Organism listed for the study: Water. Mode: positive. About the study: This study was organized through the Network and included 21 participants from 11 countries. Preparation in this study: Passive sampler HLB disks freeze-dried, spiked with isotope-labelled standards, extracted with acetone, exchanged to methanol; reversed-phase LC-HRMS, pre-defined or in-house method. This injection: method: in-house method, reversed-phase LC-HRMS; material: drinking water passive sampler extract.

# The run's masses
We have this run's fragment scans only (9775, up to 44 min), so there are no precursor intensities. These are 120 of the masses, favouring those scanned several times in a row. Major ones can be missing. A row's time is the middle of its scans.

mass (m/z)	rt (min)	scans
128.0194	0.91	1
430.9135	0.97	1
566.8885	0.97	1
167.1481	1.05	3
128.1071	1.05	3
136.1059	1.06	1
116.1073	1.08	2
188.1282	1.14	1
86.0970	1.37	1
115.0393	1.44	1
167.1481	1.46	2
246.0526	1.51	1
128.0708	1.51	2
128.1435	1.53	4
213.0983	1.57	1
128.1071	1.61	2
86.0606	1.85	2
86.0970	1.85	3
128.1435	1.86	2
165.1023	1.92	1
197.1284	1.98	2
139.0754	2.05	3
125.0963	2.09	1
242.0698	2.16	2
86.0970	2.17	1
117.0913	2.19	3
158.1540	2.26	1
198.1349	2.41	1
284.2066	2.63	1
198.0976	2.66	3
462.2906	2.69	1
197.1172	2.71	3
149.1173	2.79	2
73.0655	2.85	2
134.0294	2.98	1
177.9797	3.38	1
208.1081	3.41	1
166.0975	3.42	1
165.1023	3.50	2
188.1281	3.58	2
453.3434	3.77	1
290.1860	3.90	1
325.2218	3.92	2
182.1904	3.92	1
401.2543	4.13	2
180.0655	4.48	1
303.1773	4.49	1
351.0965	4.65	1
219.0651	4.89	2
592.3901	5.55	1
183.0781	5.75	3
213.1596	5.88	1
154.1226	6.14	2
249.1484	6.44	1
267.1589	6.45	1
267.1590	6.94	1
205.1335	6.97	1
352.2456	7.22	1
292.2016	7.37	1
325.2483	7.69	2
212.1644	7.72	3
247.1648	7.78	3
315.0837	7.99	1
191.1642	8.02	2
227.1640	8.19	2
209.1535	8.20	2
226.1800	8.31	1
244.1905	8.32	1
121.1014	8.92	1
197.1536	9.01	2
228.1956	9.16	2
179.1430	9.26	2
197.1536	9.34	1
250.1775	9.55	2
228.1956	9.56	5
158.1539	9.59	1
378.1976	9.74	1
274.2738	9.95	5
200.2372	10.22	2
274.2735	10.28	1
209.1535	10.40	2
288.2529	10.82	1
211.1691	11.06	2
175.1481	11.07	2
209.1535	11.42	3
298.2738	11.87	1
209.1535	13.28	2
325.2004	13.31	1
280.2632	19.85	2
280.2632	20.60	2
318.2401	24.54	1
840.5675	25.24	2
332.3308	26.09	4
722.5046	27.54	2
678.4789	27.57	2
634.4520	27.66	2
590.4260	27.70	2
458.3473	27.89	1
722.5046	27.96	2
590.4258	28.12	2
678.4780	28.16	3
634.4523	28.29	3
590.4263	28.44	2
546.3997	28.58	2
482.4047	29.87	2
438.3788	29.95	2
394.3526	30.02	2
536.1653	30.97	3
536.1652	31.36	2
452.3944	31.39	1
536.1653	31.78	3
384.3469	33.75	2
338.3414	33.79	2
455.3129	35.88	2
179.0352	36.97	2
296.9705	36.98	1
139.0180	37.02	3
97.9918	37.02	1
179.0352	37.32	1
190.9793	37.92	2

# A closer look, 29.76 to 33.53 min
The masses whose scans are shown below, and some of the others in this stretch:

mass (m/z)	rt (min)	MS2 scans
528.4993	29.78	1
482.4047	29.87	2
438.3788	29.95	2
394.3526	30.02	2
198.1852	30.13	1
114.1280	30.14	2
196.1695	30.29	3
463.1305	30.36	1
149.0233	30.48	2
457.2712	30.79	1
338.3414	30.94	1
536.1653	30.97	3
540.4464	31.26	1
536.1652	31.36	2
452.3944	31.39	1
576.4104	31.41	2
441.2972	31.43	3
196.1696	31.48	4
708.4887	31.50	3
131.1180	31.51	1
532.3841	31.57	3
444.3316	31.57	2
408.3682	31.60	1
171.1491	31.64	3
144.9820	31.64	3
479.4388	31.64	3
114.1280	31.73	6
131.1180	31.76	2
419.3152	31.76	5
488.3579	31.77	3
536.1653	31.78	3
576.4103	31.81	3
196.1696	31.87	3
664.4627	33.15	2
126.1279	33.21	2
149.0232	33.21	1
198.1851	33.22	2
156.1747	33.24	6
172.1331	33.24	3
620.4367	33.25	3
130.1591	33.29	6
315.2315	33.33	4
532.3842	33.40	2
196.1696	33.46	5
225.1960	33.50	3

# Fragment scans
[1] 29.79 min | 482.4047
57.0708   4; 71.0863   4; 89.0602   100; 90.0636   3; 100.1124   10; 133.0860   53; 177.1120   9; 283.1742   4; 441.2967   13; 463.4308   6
C25H56NO7+; most likely C25H52O7 as [M+NH4]+. No structure assigned.
Peak assignments: 57.0708 = C4H9+

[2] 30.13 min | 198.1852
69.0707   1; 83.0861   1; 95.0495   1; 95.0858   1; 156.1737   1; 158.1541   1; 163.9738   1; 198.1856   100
C12H24NO+; most likely C12H23NO as [M+H]+. No structure assigned.
Peak assignments: 198.1856 = C12H24NO+ precursor; 158.1541 = C9H20NO+; 156.1737 = C10H22N+; 95.0858 = C7H11+; 95.0495 = C6H7O+; 83.0861 = C6H11+; 69.0707 = C5H9+
Candidates for C12H23NO [M+H]+, with the chance of each: Azacyclotridecan-2-one, O=C1CCCCCCCCCCCN1, p=0.12; N-(4-cyclohexylbutyl)acetamide, CC(=O)NCCCCC1CCCCC1, p=0.03; other, p=0.85

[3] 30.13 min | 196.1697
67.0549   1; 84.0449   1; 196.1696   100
C12H22NO+; most likely C12H21NO as [M+H]+. No structure assigned.
Peak assignments: 196.1696 = C12H22NO+ precursor; 84.0449 = C4H6NO+; 67.0549 = C5H7+

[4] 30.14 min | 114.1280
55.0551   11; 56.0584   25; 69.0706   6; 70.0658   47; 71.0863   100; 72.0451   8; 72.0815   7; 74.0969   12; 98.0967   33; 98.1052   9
Tentative composition C7H16N+.
Peak assignments: 98.0967 = C6H12N+; 74.0969 = C4H12N+; 72.0815 = C4H10N+; 71.0863 = C5H11+; 70.0658 = C4H8N+; 69.0706 = C5H9+; 55.0551 = C4H7+

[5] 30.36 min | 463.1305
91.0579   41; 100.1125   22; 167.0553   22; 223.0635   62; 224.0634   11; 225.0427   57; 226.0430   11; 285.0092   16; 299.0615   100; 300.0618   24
Reads as siloxane background ion.

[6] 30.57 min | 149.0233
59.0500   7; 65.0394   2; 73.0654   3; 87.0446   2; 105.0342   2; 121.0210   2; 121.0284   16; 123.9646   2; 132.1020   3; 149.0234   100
Composition C8H5O3+; not identified further.

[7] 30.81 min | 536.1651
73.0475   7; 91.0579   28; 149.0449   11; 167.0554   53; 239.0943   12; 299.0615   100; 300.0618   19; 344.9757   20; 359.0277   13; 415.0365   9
Reads as siloxane background ion.

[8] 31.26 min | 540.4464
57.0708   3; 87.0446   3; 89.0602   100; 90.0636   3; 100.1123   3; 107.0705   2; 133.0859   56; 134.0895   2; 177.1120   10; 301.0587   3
C28H62NO8+; most likely C28H58O8 as [M+NH4]+. No structure assigned.
Candidates for C28H58O8 [M+NH4]+, with the chance of each: CCCCCCCCCCCCCCOCCOCCOCCOCCOCCOCCOCCO, p=0.38; CCCCCCCCCCCCC(C)OCCOCCOCCOCCOCCOCCOCCO (in silico), p=0.08; other, p=0.54

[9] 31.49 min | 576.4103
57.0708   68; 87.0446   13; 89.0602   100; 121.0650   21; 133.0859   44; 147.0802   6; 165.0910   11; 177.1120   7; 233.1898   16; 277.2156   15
[M+NH4]+ of C30H54O9, probably Anapoe-X-114, CC(C)(C)CC(C)(C)c1ccc(OCCOCCOCCOCCOCCOCCOCCOCCO)cc1.
Peak assignments: 277.2156 = C18H29O2+; 233.1898 = C16H25O+; 177.1120 = C8H17O4+; 165.0910 = C10H13O2+; 147.0802 = C10H11O+; 133.0859 = C6H13O3+; 121.0650 = C8H9O+; 89.0602 = C4H9O2+; 87.0446 = C4H7O2+; 57.0708 = C4H9+
Candidates for C30H54O9 [M+NH4]+, with the chance of each: Anapoe-X-114, CC(C)(C)CC(C)(C)c1ccc(OCCOCCOCCOCCOCCOCCOCCOCCO)cc1, p=0.72; other, p=0.28

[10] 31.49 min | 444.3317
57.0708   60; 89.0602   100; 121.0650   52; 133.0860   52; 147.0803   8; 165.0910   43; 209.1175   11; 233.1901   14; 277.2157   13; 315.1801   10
[M+NH4]+ of C24H42O6, probably CC(C)(C)CC(C)(C)c1ccc(OCCOCCOCCOCCOCCO)cc1. Class: Benzene and substituted derivatives.
Peak assignments: 315.1801 = C16H27O6+; 233.1901 = C16H25O+; 209.1175 = C12H17O3+; 165.0910 = C10H13O2+; 147.0803 = C10H11O+; 121.0650 = C8H9O+; 57.0708 = C4H9+
Candidates for C24H42O6 [M+NH4]+, with the chance of each: CC(C)(C)CC(C)(C)c1ccc(OCCOCCOCCOCCOCCO)cc1, p=0.75; other, p=0.25

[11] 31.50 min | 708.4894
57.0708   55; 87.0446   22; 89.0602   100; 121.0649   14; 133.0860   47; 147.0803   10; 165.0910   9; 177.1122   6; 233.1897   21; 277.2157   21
[M+NH4]+ of C36H66O12, probably Octoxynol-11, CC(C)(C)CC(C)(C)c1ccc(OCCOCCOCCOCCOCCOCCOCCOCCOCCOCCOCCO)cc1.
Peak assignments: 277.2157 = C18H29O2+; 233.1897 = C16H25O+; 177.1122 = C8H17O4+; 165.0910 = C10H13O2+; 147.0803 = C10H11O+; 133.0860 = C6H13O3+; 121.0649 = C8H9O+; 89.0602 = C4H9O2+; 87.0446 = C4H7O2+; 57.0708 = C4H9+
Candidates for C36H66O12 [M+NH4]+, with the chance of each: Octoxynol-11, CC(C)(C)CC(C)(C)c1ccc(OCCOCCOCCOCCOCCOCCOCCOCCOCCOCCOCCO)cc1, p=0.76; CCCCCCCCc1ccc(OCCOCCOCCOCCOCCOCCOCCOCCOCCOCCOCCO)cc1, p=0.03; other, p=0.21

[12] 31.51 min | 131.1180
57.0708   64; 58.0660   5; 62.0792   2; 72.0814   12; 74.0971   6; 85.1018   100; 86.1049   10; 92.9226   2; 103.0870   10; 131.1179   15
C6H15N2O+; most likely C6H14N2O as [M+H]+. No structure assigned.

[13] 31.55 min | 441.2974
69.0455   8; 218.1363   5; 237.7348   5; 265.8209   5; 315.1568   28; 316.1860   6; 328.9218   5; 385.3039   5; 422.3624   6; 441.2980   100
Composition C26H42NaO4+; not identified further. This scan alone may not settle the call.

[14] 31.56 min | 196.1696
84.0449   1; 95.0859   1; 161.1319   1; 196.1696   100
C12H22NO+; most likely C12H21NO as [M+H]+. No structure assigned.
Peak assignments: 196.1696 = C12H22NO+ precursor; 161.1319 = C12H17+; 95.0859 = C7H11+; 84.0449 = C4H6NO+
Candidates for C12H21NO [M+H]+, with the chance of each: 3-(1-aminoethyl)adamantan-1-ol, CC(N)C12CC3CC(CC(O)(C3)C1)C2, p=0.18; 5-[(3-methylcyclohexyl)methyl]pyrrolidin-2-one, CC1CCCC(CC2CCC(=O)N2)C1, p=0.04; 5-[(4-methylcyclohexyl)methyl]pyrrolidin-2-one, CC1CCC(CC2CCC(=O)N2)CC1, p=0.03; other, p=0.75

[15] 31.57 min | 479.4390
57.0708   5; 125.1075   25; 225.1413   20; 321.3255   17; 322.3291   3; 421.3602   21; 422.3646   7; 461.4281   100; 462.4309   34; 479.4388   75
Losses from the precursor: H2O to 461.4281. Fragments with one fitting formula: 125.1075 C7H13N2+. Formula: undetermined. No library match.

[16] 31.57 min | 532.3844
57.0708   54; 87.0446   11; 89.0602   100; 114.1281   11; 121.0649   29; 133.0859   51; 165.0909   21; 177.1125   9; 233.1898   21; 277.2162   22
[M+NH4]+ of C28H50O8, probably CC(C)(C)CC(C)(C)c1ccc(OCCOCCOCCOCCOCCOCCOCCO)cc1.
Peak assignments: 277.2162 = C18H29O2+; 233.1898 = C16H25O+; 165.0909 = C10H13O2+; 121.0649 = C8H9O+; 87.0446 = C4H7O2+; 57.0708 = C4H9+
Candidates for C28H50O8 [M+NH4]+, with the chance of each: CC(C)(C)CC(C)(C)c1ccc(OCCOCCOCCOCCOCCOCCOCCO)cc1, p=0.78; other, p=0.22

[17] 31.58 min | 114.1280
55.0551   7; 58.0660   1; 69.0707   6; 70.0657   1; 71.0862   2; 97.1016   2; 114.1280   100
Tentative composition C7H16N+. This spectrum alone may not be enough to confirm it.
Peak assignments: 114.1280 = C7H16N+ precursor; 97.1016 = C7H13+; 71.0862 = C5H11+; 70.0657 = C4H8N+; 69.0707 = C5H9+; 58.0660 = C3H8N+; 55.0551 = C4H7+

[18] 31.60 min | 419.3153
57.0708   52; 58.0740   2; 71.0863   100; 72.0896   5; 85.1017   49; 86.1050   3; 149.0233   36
C26H43O4+; most likely C26H42O4 as [M+H]+. No structure assigned.
Peak assignments: 149.0233 = C8H5O3+; 85.1017 = C6H13+; 71.0863 = C5H11+; 57.0708 = C4H9+

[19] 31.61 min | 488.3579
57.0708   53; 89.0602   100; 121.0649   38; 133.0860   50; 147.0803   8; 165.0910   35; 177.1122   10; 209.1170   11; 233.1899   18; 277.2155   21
[M+NH4]+ of C26H46O7, probably CC(C)(C)CC(C)(C)c1ccc(OCCOCCOCCOCCOCCOCCO)cc1.
Peak assignments: 233.1899 = C16H25O+; 209.1170 = C12H17O3+; 165.0910 = C10H13O2+; 147.0803 = C10H11O+; 121.0649 = C8H9O+; 57.0708 = C4H9+
Candidates for C26H46O7 [M+NH4]+, with the chance of each: CC(C)(C)CC(C)(C)c1ccc(OCCOCCOCCOCCOCCOCCO)cc1, p=0.76; other, p=0.24

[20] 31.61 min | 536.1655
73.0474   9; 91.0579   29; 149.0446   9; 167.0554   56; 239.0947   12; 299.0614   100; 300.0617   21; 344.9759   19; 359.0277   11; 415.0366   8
Reads as siloxane background ion.

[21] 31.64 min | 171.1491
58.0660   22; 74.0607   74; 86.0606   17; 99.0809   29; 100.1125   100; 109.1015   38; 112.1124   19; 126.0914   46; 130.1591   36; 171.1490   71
C9H19N2O+; most likely C9H18N2O as [M+H]+. No structure assigned.
Peak assignments: 171.1490 = C9H19N2O+ precursor; 126.0914 = C7H12NO+; 112.1124 = C7H14N+; 109.1015 = C8H13+; 100.1125 = C6H14N+; 99.0809 = C6H11O+; 86.0606 = C4H8NO+; 74.0607 = C3H8NO+; 58.0660 = C3H8N+

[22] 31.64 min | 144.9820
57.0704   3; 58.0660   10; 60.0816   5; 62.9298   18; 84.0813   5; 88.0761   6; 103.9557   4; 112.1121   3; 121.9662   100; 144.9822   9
Formula: undetermined. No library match.

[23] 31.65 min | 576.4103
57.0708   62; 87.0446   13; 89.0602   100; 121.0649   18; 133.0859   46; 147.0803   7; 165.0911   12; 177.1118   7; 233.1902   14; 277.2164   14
[M+NH4]+ of C30H54O9, probably Anapoe-X-114, CC(C)(C)CC(C)(C)c1ccc(OCCOCCOCCOCCOCCOCCOCCOCCO)cc1.
Peak assignments: 277.2164 = C18H29O2+; 233.1902 = C16H25O+; 177.1118 = C8H17O4+; 165.0911 = C10H13O2+; 147.0803 = C10H11O+; 133.0859 = C6H13O3+; 121.0649 = C8H9O+; 89.0602 = C4H9O2+; 87.0446 = C4H7O2+; 57.0708 = C4H9+
Candidates for C30H54O9 [M+NH4]+, with the chance of each: Anapoe-X-114, CC(C)(C)CC(C)(C)c1ccc(OCCOCCOCCOCCOCCOCCOCCOCCO)cc1, p=0.72; other, p=0.28

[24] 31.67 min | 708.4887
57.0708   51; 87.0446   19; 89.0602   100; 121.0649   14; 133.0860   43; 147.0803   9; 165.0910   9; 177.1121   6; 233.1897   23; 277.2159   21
[M+NH4]+ of C36H66O12, probably Octoxynol-11, CC(C)(C)CC(C)(C)c1ccc(OCCOCCOCCOCCOCCOCCOCCOCCOCCOCCOCCO)cc1.
Peak assignments: 277.2159 = C18H29O2+; 233.1897 = C16H25O+; 177.1121 = C8H17O4+; 165.0910 = C10H13O2+; 147.0803 = C10H11O+; 133.0860 = C6H13O3+; 121.0649 = C8H9O+; 89.0602 = C4H9O2+; 87.0446 = C4H7O2+; 57.0708 = C4H9+
Candidates for C36H66O12 [M+NH4]+, with the chance of each: Octoxynol-11, CC(C)(C)CC(C)(C)c1ccc(OCCOCCOCCOCCOCCOCCOCCOCCOCCOCCOCCO)cc1, p=0.76; CCCCCCCCc1ccc(OCCOCCOCCOCCOCCOCCOCCOCCOCCOCCOCCO)cc1, p=0.03; other, p=0.21

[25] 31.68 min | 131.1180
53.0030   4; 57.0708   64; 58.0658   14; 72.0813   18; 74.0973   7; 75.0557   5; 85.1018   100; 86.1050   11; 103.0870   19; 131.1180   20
C6H15N2O+; most likely C6H14N2O as [M+H]+. No structure assigned.
Peak assignments: 131.1180 = C6H15N2O+ precursor; 103.0870 = C4H11N2O+; 75.0557 = C2H7N2O+; 74.0973 = C4H12N+; 72.0813 = C4H10N+; 58.0658 = C3H8N+; 57.0708 = C4H9+
Candidates for C6H14N2O [M+H]+, with the chance of each: N-butyl-N-ethylnitrous amide, CCCCN(CC)N=O, p=0.31; other, p=0.69

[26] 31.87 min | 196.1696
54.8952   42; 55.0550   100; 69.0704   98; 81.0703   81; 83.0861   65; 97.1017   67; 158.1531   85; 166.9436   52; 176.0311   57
Composition C12H22NO+; not identified further.
Peak assignments: 158.1531 = C9H20NO+; 97.1017 = C7H13+; 83.0861 = C6H11+; 81.0703 = C6H9+; 69.0704 = C5H9+; 55.0550 = C4H7+

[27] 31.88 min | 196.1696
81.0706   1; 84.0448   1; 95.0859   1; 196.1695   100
Composition C12H22NO+; not identified further.
Peak assignments: 196.1695 = C12H22NO+ precursor; 95.0859 = C7H11+; 84.0448 = C4H6NO+; 81.0706 = C6H9+

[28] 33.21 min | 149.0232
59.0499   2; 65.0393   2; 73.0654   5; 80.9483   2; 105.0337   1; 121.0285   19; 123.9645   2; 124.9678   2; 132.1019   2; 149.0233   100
Composition C8H5O3+; not identified further. May be an in-source fragment.
Peak assignments: 149.0233 = C8H5O3+ precursor; 121.0285 = C7H5O2+; 105.0337 = C7H5O+; 65.0393 = C5H5+

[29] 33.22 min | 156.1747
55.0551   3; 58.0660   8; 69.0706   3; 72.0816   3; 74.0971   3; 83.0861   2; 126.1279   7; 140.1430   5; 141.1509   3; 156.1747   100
Composition C10H22N+; not identified further.
Peak assignments: 156.1747 = C10H22N+ precursor; 140.1430 = C9H18N+; 126.1279 = C8H16N+; 83.0861 = C6H11+; 74.0971 = C4H12N+; 72.0816 = C4H10N+; 69.0706 = C5H9+; 58.0660 = C3H8N+; 55.0551 = C4H7+
Candidates for C10H22N [M]+, with the chance of each: 1,1,4,4-tetramethylazepan-1-ium, CC1(C)CCC[N+](C)(C)CC1, p=0.10; 1,1,2,2,3,3-hexamethylpyrrolidin-1-ium, CC1(C)CC[N+](C)(C)C1(C)C, p=0.04; other, p=0.86

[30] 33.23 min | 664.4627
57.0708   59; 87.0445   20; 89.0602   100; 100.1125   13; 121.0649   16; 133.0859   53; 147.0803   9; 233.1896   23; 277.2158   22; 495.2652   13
C34H66NO11+; most likely C34H62O11 as [M+NH4]+. No structure assigned.
Peak assignments: 277.2158 = C18H29O2+; 233.1896 = C16H25O+; 147.0803 = C10H11O+; 133.0859 = C6H13O3+; 121.0649 = C8H9O+; 89.0602 = C4H9O2+; 87.0445 = C4H7O2+; 57.0708 = C4H9+
Candidates for C34H62O11 [M+NH4]+, with the chance of each: Oxtoxynol-10, CC(C)(C)CC(C)(C)c1ccc(OCCOCCOCCOCCOCCOCCOCCOCCOCCOCCO)cc1, p=0.48; CCCCCCCCc1ccc(OCCOCCOCCOCCOCCOCCOCCOCCOCCOCCO)cc1, p=0.10; other, p=0.42

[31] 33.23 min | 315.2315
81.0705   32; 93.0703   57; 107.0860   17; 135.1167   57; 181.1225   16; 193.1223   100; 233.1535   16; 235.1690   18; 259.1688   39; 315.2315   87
C21H31O2+; most likely C21H30O2 as [M+H]+. No structure assigned.
Peak assignments: 315.2315 = C21H31O2+ precursor; 259.1688 = C17H23O2+; 235.1690 = C15H23O2+; 233.1535 = C15H21O2+; 193.1223 = C12H17O2+; 181.1225 = C11H17O2+; 135.1167 = C10H15+; 107.0860 = C8H11+; 93.0703 = C7H9+; 81.0705 = C6H9+
Candidates for C21H30O2 [M+H]+, with the chance of each: delta9-Tetrahydrocannabinol, CCCCCc1cc(O)c2c(c1)OC(C)(C)C1CCC(C)=CC21, p=0.21; Cannabidiol, C=C(C)C1CCC(C)=CC1c1c(O)cc(CCCCC)cc1O, p=0.19; Isotetrahydrocannabinol, C=C(C)C1CCC2(C)CC1c1c(O)cc(CCCCC)cc1O2, p=0.04; C=C(C)C1CCC=C(C)C1c1c(O)cc(CCCCC)cc1O, p=0.04; CC=CC1CCC(C)=CC1c1c(O)cc(CCCCC)cc1O, p=0.04; other, p=0.48

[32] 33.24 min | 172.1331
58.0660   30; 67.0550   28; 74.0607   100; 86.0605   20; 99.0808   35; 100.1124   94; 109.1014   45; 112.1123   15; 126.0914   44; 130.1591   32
Composition C9H18NO2+; not identified further.
Peak assignments: 109.1014 = C8H13+; 99.0808 = C6H11O+; 67.0550 = C5H7+

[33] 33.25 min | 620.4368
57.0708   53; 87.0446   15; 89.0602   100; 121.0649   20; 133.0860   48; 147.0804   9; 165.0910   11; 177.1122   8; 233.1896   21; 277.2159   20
C32H62NO10+; most likely C32H58O10 as [M+NH4]+. No structure assigned.
Peak assignments: 277.2159 = C18H29O2+; 233.1896 = C16H25O+; 177.1122 = C8H17O4+; 165.0910 = C10H13O2+; 147.0804 = C10H11O+; 133.0860 = C6H13O3+; 121.0649 = C8H9O+; 89.0602 = C4H9O2+; 87.0446 = C4H7O2+; 57.0708 = C4H9+
Candidates for C32H58O10 [M+NH4]+, with the chance of each: Igepal CA, CC(C)(C)CC(C)(C)c1ccc(OCCOCCOCCOCCOCCOCCOCCOCCOCCO)cc1, p=0.48; CCCCCCCCc1ccc(OCCOCCOCCOCCOCCOCCOCCOCCOCCO)cc1, p=0.10; other, p=0.42

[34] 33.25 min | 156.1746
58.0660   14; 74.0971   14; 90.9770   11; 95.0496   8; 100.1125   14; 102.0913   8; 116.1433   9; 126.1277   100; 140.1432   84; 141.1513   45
Composition C10H22N+; not identified further.
Peak assignments: 140.1432 = C9H18N+; 126.1277 = C8H16N+; 116.1433 = C7H18N+; 100.1125 = C6H14N+; 74.0971 = C4H12N+; 58.0660 = C3H8N+

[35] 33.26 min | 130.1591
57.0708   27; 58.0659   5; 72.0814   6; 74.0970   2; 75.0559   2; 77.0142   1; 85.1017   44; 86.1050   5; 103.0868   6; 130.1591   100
Composition C8H20N+; not identified further.
Peak assignments: 130.1591 = C8H20N+ precursor; 85.1017 = C6H13+; 74.0970 = C4H12N+; 72.0814 = C4H10N+; 58.0659 = C3H8N+; 57.0708 = C4H9+

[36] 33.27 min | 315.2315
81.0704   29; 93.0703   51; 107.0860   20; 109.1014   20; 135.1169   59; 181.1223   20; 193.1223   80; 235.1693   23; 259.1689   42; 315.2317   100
C21H31O2+; most likely C21H30O2 as [M+H]+. No structure assigned.
Peak assignments: 315.2317 = C21H31O2+ precursor; 259.1689 = C17H23O2+; 235.1693 = C15H23O2+; 193.1223 = C12H17O2+; 181.1223 = C11H17O2+; 135.1169 = C10H15+; 109.1014 = C8H13+; 107.0860 = C8H11+; 93.0703 = C7H9+; 81.0704 = C6H9+
Candidates for C21H30O2 [M+H]+, with the chance of each: delta9-Tetrahydrocannabinol, CCCCCc1cc(O)c2c(c1)OC(C)(C)C1CCC(C)=CC21, p=0.21; Cannabidiol, C=C(C)C1CCC(C)=CC1c1c(O)cc(CCCCC)cc1O, p=0.19; Isotetrahydrocannabinol, C=C(C)C1CCC2(C)CC1c1c(O)cc(CCCCC)cc1O2, p=0.04; C=C(C)C1CCC=C(C)C1c1c(O)cc(CCCCC)cc1O, p=0.04; CC=CC1CCC(C)=CC1c1c(O)cc(CCCCC)cc1O, p=0.04; other, p=0.48

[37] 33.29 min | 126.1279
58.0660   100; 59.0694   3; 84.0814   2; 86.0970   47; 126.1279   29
Composition C8H16N+; not identified further. May be an in-source fragment.
Peak assignments: 126.1279 = C8H16N+ precursor; 86.0970 = C5H12N+; 58.0660 = C3H8N+

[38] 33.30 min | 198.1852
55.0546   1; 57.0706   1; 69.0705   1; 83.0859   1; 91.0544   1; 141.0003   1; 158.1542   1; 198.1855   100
C12H24NO+; most likely C12H23NO as [M+H]+. No structure assigned.
Peak assignments: 198.1855 = C12H24NO+ precursor; 158.1542 = C9H20NO+; 91.0544 = C7H7+; 83.0859 = C6H11+; 69.0705 = C5H9+; 57.0706 = C4H9+; 55.0546 = C4H7+

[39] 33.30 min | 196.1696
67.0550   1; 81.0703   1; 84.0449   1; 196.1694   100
Composition C12H22NO+; not identified further.
Peak assignments: 196.1694 = C12H22NO+ precursor; 84.0449 = C4H6NO+; 81.0703 = C6H9+; 67.0550 = C5H7+

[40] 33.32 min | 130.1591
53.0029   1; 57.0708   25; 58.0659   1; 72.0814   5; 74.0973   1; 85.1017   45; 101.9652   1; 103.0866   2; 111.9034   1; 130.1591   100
Composition C8H20N+; not identified further.
Peak assignments: 130.1591 = C8H20N+ precursor; 85.1017 = C6H13+; 72.0814 = C4H10N+; 57.0708 = C4H9+

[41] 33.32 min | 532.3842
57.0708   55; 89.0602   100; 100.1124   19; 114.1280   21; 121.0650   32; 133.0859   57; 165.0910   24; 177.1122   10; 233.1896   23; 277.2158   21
Composition C28H54NO8+; not identified further.
Peak assignments: 277.2158 = C18H29O2+; 233.1896 = C16H25O+; 165.0910 = C10H13O2+; 121.0650 = C8H9O+; 57.0708 = C4H9+

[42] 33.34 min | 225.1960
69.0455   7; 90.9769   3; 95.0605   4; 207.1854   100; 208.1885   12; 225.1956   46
C13H25N2O+; most likely C13H24N2O as [M+H]+. No structure assigned.
Peak assignments: 225.1956 = C13H25N2O+ precursor; 207.1854 = C13H23N2+; 95.0605 = C5H7N2+; 69.0455 = C3H5N2+
Candidates for C13H24N2O [M+H]+, with the chance of each: 1-(1H-imidazol-2-yl)decan-1-ol, CCCCCCCCCC(O)c1ncc[nH]1, p=0.36; 1-(1H-imidazol-2-yl)decan-2-ol, CCCCCCCCC(O)Cc1ncc[nH]1, p=0.12; CCCCCCCCCC(O)c1cnc[nH]1 (in silico), p=0.04; other, p=0.48

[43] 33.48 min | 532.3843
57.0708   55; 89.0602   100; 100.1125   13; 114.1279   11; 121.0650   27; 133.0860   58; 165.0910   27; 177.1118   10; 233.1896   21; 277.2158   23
[M+NH4]+ of C28H50O8, probably CC(C)(C)CC(C)(C)c1ccc(OCCOCCOCCOCCOCCOCCOCCO)cc1.
Peak assignments: 277.2158 = C18H29O2+; 233.1896 = C16H25O+; 165.0910 = C10H13O2+; 121.0650 = C8H9O+; 57.0708 = C4H9+
Candidates for C28H50O8 [M+NH4]+, with the chance of each: CC(C)(C)CC(C)(C)c1ccc(OCCOCCOCCOCCOCCOCCOCCO)cc1, p=0.78; other, p=0.22

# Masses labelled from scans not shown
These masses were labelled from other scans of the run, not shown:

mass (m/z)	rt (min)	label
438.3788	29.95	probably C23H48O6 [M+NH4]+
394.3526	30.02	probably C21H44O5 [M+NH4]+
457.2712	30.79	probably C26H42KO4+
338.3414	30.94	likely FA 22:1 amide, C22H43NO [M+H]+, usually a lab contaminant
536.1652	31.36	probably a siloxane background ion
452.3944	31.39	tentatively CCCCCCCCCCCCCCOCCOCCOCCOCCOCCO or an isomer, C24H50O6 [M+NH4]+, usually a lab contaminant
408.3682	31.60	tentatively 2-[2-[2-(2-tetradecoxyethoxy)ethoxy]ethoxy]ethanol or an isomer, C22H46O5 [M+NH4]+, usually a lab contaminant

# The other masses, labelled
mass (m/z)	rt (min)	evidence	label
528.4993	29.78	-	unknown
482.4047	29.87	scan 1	probably C25H52O7 [M+NH4]+
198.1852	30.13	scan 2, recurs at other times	probably C12H23NO [M+H]+ (perhaps background, or a peak's tail)
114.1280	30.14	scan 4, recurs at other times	tentatively C7H16N+ (perhaps background, or a peak's tail)
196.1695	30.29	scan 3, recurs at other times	probably C12H21NO [M+H]+ (perhaps background, or a peak's tail)
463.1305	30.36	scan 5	probably a siloxane background ion
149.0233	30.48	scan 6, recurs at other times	probably C8H5O3+ (perhaps background, or a peak's tail)
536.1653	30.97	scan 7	probably a siloxane background ion
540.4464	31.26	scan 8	probably C28H58O8 [M+NH4]+
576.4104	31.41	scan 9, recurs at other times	likely Anapoe-X-114, C30H54O9 [M+NH4]+, usually a lab contaminant (perhaps background, or a peak's tail)
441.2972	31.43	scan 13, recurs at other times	probably C26H42NaO4+ (perhaps background, or a peak's tail)
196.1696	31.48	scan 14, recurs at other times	probably C12H21NO [M+H]+ (perhaps background, or a peak's tail)
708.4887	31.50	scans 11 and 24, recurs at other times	likely Octoxynol-11, C36H66O12 [M+NH4]+, usually a lab contaminant (perhaps background, or a peak's tail)
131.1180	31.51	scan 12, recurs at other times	probably C6H14N2O [M+H]+ (perhaps background, or a peak's tail)
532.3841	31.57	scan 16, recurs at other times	likely CC(C)(C)CC(C)(C)c1ccc(OCCOCCOCCOCCOCCOCCOCCO)cc1, C28H50O8 [M+NH4]+, usually a lab contaminant (perhaps background, or a peak's tail)
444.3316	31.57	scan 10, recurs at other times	likely CC(C)(C)CC(C)(C)c1ccc(OCCOCCOCCOCCOCCO)cc1, C24H42O6 [M+NH4]+, usually a lab contaminant (perhaps background, or a peak's tail)
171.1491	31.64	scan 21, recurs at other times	probably C9H18N2O [M+H]+ (perhaps background, or a peak's tail)
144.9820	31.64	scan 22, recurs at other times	unknown (perhaps background, or a peak's tail)
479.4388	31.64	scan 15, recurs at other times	unknown (perhaps background, or a peak's tail)
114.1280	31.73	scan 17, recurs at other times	tentatively C7H16N+ (perhaps background, or a peak's tail)
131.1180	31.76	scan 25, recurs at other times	probably C6H14N2O [M+H]+ (perhaps background, or a peak's tail)
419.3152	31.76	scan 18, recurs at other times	probably C26H42O4 [M+H]+ (perhaps background, or a peak's tail)
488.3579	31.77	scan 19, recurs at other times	likely CC(C)(C)CC(C)(C)c1ccc(OCCOCCOCCOCCOCCOCCO)cc1, C26H46O7 [M+NH4]+, usually a lab contaminant (perhaps background, or a peak's tail)
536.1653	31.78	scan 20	probably a siloxane background ion
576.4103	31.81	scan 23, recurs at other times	likely Anapoe-X-114, C30H54O9 [M+NH4]+, usually a lab contaminant (perhaps background, or a peak's tail)
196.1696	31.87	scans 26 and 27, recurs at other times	C12H22NO+ (perhaps background, or a peak's tail)
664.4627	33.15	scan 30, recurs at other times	probably C34H62O11 [M+NH4]+ (perhaps background, or a peak's tail)
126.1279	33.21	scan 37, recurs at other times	probably C8H16N+ (perhaps background, or a peak's tail)
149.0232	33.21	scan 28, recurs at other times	C8H5O3+ (perhaps background, or a peak's tail)
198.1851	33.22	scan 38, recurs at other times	probably C12H23NO [M+H]+ (perhaps background, or a peak's tail)
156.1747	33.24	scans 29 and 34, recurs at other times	C10H22N+ (perhaps background, or a peak's tail)
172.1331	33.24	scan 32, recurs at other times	C9H18NO2+ (perhaps background, or a peak's tail)
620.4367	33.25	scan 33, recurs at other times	probably C32H58O10 [M+NH4]+ (perhaps background, or a peak's tail)
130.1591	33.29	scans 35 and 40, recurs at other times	C8H20N+ (perhaps background, or a peak's tail)
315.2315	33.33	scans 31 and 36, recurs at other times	probably C21H30O2 [M+H]+ (perhaps background, or a peak's tail)
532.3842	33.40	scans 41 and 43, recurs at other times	likely CC(C)(C)CC(C)(C)c1ccc(OCCOCCOCCOCCOCCOCCOCCO)cc1, C28H50O8 [M+NH4]+, usually a lab contaminant (perhaps background, or a peak's tail)
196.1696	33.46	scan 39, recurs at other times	C12H22NO+ (perhaps background, or a peak's tail)
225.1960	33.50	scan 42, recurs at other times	probably C13H24N2O [M+H]+ (perhaps background, or a peak's tail)